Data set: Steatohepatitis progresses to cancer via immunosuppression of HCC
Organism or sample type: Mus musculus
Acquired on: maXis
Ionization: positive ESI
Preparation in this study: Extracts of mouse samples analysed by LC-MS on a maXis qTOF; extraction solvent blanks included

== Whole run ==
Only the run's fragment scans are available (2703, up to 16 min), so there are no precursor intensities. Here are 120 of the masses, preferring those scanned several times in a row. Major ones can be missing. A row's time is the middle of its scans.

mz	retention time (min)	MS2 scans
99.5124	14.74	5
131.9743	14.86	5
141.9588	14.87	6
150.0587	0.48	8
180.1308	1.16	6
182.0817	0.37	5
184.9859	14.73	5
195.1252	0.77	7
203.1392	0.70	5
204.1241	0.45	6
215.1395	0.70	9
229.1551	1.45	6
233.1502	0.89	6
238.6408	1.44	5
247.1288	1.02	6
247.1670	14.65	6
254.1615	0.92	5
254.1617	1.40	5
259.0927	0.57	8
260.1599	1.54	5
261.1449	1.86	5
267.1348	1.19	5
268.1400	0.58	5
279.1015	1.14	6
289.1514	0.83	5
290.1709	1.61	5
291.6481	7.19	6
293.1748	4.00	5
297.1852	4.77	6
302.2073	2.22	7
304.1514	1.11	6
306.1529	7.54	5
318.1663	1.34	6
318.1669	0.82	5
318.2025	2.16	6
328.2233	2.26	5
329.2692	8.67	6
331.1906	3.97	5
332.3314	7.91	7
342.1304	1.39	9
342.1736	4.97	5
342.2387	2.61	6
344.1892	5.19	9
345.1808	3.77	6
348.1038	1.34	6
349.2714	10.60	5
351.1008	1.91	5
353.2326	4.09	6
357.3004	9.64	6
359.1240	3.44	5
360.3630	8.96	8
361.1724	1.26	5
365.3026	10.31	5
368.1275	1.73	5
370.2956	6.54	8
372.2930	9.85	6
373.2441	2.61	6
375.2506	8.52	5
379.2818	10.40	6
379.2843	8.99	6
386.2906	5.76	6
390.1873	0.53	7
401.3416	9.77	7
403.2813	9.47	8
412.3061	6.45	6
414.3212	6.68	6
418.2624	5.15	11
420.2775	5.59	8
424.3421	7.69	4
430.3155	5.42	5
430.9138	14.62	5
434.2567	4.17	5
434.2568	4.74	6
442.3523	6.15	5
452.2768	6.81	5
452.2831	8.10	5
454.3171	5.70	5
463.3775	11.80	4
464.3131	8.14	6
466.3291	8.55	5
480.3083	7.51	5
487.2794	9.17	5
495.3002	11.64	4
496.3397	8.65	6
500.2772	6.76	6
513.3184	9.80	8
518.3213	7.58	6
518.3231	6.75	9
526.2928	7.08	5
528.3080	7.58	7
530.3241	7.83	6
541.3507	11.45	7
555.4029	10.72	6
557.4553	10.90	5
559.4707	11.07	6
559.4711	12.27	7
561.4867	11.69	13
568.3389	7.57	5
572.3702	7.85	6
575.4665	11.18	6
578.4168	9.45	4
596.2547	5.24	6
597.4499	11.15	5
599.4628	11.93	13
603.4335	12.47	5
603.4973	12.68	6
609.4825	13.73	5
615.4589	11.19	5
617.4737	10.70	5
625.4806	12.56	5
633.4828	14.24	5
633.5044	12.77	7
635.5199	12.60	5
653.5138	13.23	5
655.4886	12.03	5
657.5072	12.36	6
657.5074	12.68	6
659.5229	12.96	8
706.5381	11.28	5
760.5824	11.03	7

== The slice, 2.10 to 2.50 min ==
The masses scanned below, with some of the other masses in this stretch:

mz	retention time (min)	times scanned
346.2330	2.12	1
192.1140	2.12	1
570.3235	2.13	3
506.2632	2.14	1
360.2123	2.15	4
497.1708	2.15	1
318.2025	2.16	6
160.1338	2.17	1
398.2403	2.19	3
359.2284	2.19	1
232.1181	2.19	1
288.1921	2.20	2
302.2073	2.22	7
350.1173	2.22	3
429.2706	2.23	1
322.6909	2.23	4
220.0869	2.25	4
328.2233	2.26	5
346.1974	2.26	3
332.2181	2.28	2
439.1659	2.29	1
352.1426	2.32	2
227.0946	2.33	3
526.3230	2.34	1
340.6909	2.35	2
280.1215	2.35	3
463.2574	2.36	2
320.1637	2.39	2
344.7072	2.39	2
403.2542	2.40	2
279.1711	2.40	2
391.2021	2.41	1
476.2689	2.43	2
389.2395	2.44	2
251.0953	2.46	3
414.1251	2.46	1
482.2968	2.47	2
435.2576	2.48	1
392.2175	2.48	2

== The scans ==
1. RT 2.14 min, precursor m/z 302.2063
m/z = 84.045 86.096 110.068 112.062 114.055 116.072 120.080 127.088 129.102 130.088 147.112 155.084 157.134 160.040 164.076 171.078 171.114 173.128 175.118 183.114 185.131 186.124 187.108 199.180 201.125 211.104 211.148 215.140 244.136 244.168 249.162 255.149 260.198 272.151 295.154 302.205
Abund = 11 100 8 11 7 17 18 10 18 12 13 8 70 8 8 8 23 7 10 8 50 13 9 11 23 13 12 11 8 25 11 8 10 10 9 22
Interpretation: C14H28N3O4+; most likely C14H27N3O4 as [M+H]+. No structure assigned. A better scan would help confirm this. Estimated probability 0.93.
Ranked candidates for C14H27N3O4 [M+H]+: Ala-Leu-Val, CC(C)CC(NC(=O)C(C)N)C(=O)NC(C(=O)O)C(C)C: 0.16; Ala-Ile-Val, CCC(C)C(NC(=O)C(C)N)C(=O)NC(C(=O)O)C(C)C: 0.08; Ala-Val-Leu, CC(C)CC(NC(=O)C(NC(=O)C(C)N)C(C)C)C(=O)O: 0.03; none of these: 0.73

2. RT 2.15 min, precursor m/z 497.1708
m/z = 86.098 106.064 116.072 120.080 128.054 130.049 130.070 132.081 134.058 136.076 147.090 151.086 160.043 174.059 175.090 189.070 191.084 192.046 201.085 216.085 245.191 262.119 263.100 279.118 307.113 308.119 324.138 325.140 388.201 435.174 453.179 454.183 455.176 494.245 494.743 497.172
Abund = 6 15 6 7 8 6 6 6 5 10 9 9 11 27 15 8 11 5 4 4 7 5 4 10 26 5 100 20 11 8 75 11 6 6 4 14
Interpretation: Neutral losses: CO2 to 453.179. Fragment formulas: 453.179 C20H29N4O6S+, 174.059 C7H12NO2S+, 106.064 C7H8N+. C21H29N4O8S+; most likely C21H28N4O8S as [M+H]+. No structure assigned. Estimated probability 0.83. Likely class: Carboxylic acids and derivatives.
Ranked candidates for C21H28N4O8S [M+H]+: CC1(C)SC(C(NC(=O)C(NC(=O)CCC(N)C(=O)O)c2ccccc2)C(=O)O)NC1C(=O)O (in silico): 0.15; none of these: 0.85

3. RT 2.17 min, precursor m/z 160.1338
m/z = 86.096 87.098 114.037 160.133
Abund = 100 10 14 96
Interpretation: Ion formula C8H18NO2+; adduct and structure open. A better scan would help confirm this. Estimated probability 0.97.

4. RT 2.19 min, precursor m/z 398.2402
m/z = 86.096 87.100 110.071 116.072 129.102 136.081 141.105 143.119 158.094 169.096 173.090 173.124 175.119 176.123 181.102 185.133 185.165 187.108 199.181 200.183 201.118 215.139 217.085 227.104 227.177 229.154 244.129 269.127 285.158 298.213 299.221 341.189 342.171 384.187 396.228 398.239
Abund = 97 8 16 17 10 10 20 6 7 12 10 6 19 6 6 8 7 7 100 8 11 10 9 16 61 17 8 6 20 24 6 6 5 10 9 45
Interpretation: Small ions: 116.072 C5H10NO2+, 86.096 C5H12N+. Possible markers: 86.096 (leucine or isoleucine immonium).

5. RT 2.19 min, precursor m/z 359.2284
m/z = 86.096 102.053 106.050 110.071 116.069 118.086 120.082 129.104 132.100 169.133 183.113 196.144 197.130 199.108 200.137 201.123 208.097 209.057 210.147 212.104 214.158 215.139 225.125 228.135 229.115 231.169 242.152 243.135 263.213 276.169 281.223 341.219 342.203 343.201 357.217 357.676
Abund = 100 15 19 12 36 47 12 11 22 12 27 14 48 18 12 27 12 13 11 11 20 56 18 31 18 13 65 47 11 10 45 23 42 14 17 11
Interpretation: Neutral losses: NH3 to 342.203, H2O to 341.219. Candidate ion formulas, none certain: C16H31N4O5+, score 0.71. The first would be C16H30N4O5 as [M+H]+. If C16H31N4O5+: assigned ions: 215.139 C10H19N2O3+, 197.130 C10H17N2O2+, 118.086 C5H12NO2+, 86.096 C5H12N+.

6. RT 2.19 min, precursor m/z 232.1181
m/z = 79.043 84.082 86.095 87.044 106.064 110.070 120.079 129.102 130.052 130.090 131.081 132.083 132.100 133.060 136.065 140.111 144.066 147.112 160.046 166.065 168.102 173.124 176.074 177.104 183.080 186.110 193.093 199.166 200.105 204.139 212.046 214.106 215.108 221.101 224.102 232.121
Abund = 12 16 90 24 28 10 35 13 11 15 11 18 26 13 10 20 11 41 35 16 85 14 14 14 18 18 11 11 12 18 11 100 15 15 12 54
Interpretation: Neutral losses: H2O to 214.106, CH2O2 + H2O to 168.102. Small ions: 87.044 C4H7O2+, 86.095 C5H12N+, 84.082 C5H10N+. Possible markers: 86.095 (leucine or isoleucine immonium), 84.082 (lysine or pipecolate immonium). Candidate ion formulas, none certain: C10H18NO5+, score 0.90. The first would be C10H17NO5 as [M+H]+.

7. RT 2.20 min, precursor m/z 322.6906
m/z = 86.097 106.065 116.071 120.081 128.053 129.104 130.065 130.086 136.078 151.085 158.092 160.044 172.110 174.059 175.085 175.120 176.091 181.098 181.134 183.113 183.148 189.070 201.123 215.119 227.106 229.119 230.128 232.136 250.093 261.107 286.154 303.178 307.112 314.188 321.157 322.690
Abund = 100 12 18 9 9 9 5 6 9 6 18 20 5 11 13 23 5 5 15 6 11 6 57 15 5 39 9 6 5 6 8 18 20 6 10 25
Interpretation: Small ions: 120.081 C8H10N+, 116.071 C5H10NO2+, 86.097 C5H12N+. Possible markers: 86.097 (leucine or isoleucine immonium).

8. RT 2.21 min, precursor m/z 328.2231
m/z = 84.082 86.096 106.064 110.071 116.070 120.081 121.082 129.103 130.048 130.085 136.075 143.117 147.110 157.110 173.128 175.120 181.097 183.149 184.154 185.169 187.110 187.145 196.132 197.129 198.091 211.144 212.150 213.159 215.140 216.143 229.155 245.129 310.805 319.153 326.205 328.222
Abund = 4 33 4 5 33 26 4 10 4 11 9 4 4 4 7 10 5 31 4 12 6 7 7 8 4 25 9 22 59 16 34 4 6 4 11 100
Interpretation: Assigned product ions: 229.155 C11H21N2O3+, 215.140 C10H19N2O3+. C16H30N3O4+; most likely C16H29N3O4 as [M+H]+. No structure assigned. Estimated probability 0.93.
Ranked candidates for C16H29N3O4 [M+H]+: CCC(C)C(NC(=O)C1CCCN1C(=O)C(N)C(C)C)C(=O)O: 0.24; Diprotin B, CC(C)CC(NC(=O)C1CCCN1C(=O)C(N)C(C)C)C(=O)O: 0.17; Ile-Pro-Val, CCC(C)C(N)C(=O)N1CCCC1C(=O)NC(C(=O)O)C(C)C: 0.07; none of these: 0.52

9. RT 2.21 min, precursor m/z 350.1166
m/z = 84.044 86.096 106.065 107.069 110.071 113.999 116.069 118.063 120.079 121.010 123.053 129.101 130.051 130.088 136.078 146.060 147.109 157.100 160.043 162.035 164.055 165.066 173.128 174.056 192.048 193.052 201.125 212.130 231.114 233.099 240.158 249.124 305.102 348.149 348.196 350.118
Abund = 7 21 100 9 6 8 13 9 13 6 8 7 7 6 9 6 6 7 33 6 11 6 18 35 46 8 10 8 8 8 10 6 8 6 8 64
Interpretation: Fragments: 192.048 C10H10NOS+, 174.056 C10H8NO2+, 160.043 C6H10NO2S+, 106.065 C7H8N+. [M+H]+ of C16H19N3O4S; probably Ampicillin, CC1(C)SC2C(NC(=O)C(N)c3ccccc3)C(=O)N2C1C(=O)O or a near isomer. Estimated probability 0.78.
Ranked candidates for C16H19N3O4S [M+H]+: Ampicillin, CC1(C)SC2C(NC(=O)C(N)c3ccccc3)C(=O)N2C1C(=O)O: 0.25; none of these: 0.75

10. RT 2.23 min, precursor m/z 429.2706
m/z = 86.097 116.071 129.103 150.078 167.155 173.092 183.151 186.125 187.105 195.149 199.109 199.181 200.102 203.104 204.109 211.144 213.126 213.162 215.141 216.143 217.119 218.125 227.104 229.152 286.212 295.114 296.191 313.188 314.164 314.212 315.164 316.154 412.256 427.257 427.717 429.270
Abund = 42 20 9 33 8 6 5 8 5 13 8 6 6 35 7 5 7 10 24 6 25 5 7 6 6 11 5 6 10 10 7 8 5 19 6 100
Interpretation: Ion formula C20H37N4O6+; adduct and structure open. A better scan would help confirm this. Estimated probability 0.97.

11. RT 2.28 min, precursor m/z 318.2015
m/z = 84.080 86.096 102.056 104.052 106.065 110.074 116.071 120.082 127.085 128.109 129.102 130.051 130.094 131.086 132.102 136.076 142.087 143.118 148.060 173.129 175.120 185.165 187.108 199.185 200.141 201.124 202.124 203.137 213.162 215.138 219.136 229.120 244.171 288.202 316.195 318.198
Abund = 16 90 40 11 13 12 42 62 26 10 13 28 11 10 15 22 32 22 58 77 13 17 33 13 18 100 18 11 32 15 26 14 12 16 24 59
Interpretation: Small ions: 142.087 C7H12NO2+, 116.071 C5H10NO2+, 102.056 C4H8NO2+, 86.096 C5H12N+, 84.080 C5H10N+. Possible markers: 86.096 (leucine or isoleucine immonium), 84.080 (lysine or pipecolate immonium). Candidate ion formulas, none certain: C14H28N3O5+, score 0.24.

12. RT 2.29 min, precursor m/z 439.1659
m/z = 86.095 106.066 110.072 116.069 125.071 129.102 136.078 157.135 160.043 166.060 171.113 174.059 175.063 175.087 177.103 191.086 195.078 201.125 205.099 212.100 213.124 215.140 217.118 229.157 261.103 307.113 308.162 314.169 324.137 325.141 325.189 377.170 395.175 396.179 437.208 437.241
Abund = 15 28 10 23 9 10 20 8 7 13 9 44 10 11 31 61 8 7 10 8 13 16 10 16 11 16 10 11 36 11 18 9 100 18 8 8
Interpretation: Neutral losses: CO2 to 395.175. Peaks explained: 395.175 C18H27N4O4S+, 177.103 C10H13N2O+, 174.059 C7H12NO2S+. C19H27N4O6S+; most likely C19H26N4O6S as [M+H]+. No structure assigned. Estimated probability 0.84.

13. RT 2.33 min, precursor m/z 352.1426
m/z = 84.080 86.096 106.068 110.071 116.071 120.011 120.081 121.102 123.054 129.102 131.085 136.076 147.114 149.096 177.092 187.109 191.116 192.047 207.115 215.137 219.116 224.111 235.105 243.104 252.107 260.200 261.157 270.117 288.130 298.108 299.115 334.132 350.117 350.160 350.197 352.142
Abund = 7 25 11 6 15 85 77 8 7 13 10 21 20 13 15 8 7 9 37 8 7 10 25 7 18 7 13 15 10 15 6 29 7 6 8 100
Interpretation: Neutral losses: H2O to 334.132. Best ion formula, uncertain: C14H26NO7S+. A better scan would help confirm this. Estimated probability 0.78.

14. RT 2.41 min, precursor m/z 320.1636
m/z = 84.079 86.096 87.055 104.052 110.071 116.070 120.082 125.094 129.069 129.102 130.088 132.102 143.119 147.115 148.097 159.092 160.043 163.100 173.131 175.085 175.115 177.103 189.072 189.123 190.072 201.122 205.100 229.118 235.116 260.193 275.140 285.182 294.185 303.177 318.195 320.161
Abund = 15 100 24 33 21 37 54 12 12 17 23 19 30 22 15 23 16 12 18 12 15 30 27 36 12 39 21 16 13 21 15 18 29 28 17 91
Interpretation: Neutral losses: CH3NO to 275.140. Best ion formula, uncertain: C16H22N3O4+. A better scan would help confirm this. Estimated probability 0.73.
Ranked candidates for C16H21N3O4 [M+H]+: Gly-Phe-Pro, NCC(=O)NC(Cc1ccccc1)C(=O)N1CCCC1C(=O)O: 0.06; Gly-Pro-Phe, NCC(=O)N1CCCC1C(=O)NC(Cc1ccccc1)C(=O)O: 0.06; none of these: 0.88

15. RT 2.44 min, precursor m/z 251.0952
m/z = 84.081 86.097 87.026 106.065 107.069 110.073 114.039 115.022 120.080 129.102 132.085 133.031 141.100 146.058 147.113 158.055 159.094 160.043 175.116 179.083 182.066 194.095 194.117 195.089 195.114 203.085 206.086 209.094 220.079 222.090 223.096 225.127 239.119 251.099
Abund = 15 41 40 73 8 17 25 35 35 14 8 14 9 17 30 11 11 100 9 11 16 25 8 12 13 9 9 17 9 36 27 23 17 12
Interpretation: Small ions: 86.097 C5H12N+, 84.081 C5H10N+. Possible markers: 86.097 (leucine or isoleucine immonium), 84.081 (lysine or pipecolate immonium). Candidate ion formulas, none certain: C12H16N2O2P+, score 0.18.

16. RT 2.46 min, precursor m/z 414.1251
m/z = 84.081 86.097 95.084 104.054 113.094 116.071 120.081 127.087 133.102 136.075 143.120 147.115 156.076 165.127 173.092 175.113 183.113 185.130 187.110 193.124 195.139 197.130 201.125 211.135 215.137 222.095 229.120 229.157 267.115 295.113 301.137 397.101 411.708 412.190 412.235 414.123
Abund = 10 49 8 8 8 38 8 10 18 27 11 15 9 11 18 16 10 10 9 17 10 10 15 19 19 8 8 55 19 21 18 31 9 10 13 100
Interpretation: Small ions: 133.102 C10H13+, 116.071 C5H10NO2+, 86.097 C5H12N+, 84.081 C5H10N+. Possible markers: 86.097 (leucine or isoleucine immonium), 84.081 (lysine or pipecolate immonium).

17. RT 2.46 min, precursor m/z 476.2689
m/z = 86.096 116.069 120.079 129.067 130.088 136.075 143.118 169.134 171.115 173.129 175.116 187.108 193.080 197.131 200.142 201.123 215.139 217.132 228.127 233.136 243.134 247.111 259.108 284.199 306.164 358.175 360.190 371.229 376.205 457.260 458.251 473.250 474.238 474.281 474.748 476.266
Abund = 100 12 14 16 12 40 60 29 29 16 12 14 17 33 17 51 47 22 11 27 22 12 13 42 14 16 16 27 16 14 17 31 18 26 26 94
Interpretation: Small ions: 116.069 C5H10NO2+, 86.096 C5H12N+. Possible markers: 86.096 (leucine or isoleucine immonium).

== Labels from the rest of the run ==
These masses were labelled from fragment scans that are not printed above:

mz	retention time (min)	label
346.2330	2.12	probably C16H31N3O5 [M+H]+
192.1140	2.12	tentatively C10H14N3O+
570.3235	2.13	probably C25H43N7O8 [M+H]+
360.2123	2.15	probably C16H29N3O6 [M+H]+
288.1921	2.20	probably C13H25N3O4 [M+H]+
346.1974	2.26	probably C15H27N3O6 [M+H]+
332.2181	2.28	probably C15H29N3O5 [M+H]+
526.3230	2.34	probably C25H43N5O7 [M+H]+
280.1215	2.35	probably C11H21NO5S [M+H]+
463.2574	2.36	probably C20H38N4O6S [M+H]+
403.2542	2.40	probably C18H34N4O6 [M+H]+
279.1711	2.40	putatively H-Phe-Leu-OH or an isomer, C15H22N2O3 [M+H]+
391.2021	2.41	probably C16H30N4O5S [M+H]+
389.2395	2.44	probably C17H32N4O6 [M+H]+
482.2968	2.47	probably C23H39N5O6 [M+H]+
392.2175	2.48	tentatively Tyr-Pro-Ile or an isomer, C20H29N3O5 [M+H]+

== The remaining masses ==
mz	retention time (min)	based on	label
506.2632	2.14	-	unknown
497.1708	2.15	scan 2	probably C21H28N4O8S [M+H]+
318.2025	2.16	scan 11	unknown
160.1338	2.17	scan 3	probably C8H18NO2+
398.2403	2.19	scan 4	unknown
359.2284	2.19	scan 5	unknown
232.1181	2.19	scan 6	unknown
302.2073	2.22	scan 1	probably C14H27N3O4 [M+H]+
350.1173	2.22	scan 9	likely Ampicillin or an isomer, C16H19N3O4S [M+H]+
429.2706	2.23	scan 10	probably C20H37N4O6+
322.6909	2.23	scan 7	unknown
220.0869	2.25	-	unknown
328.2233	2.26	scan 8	probably C16H29N3O4 [M+H]+
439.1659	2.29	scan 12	probably C19H26N4O6S [M+H]+
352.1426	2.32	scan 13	tentatively C14H26NO7S+
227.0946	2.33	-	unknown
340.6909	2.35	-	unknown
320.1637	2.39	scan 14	tentatively C16H22N3O4+
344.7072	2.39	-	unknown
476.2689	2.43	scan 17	unknown
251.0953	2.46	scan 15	unknown
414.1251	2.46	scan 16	unknown
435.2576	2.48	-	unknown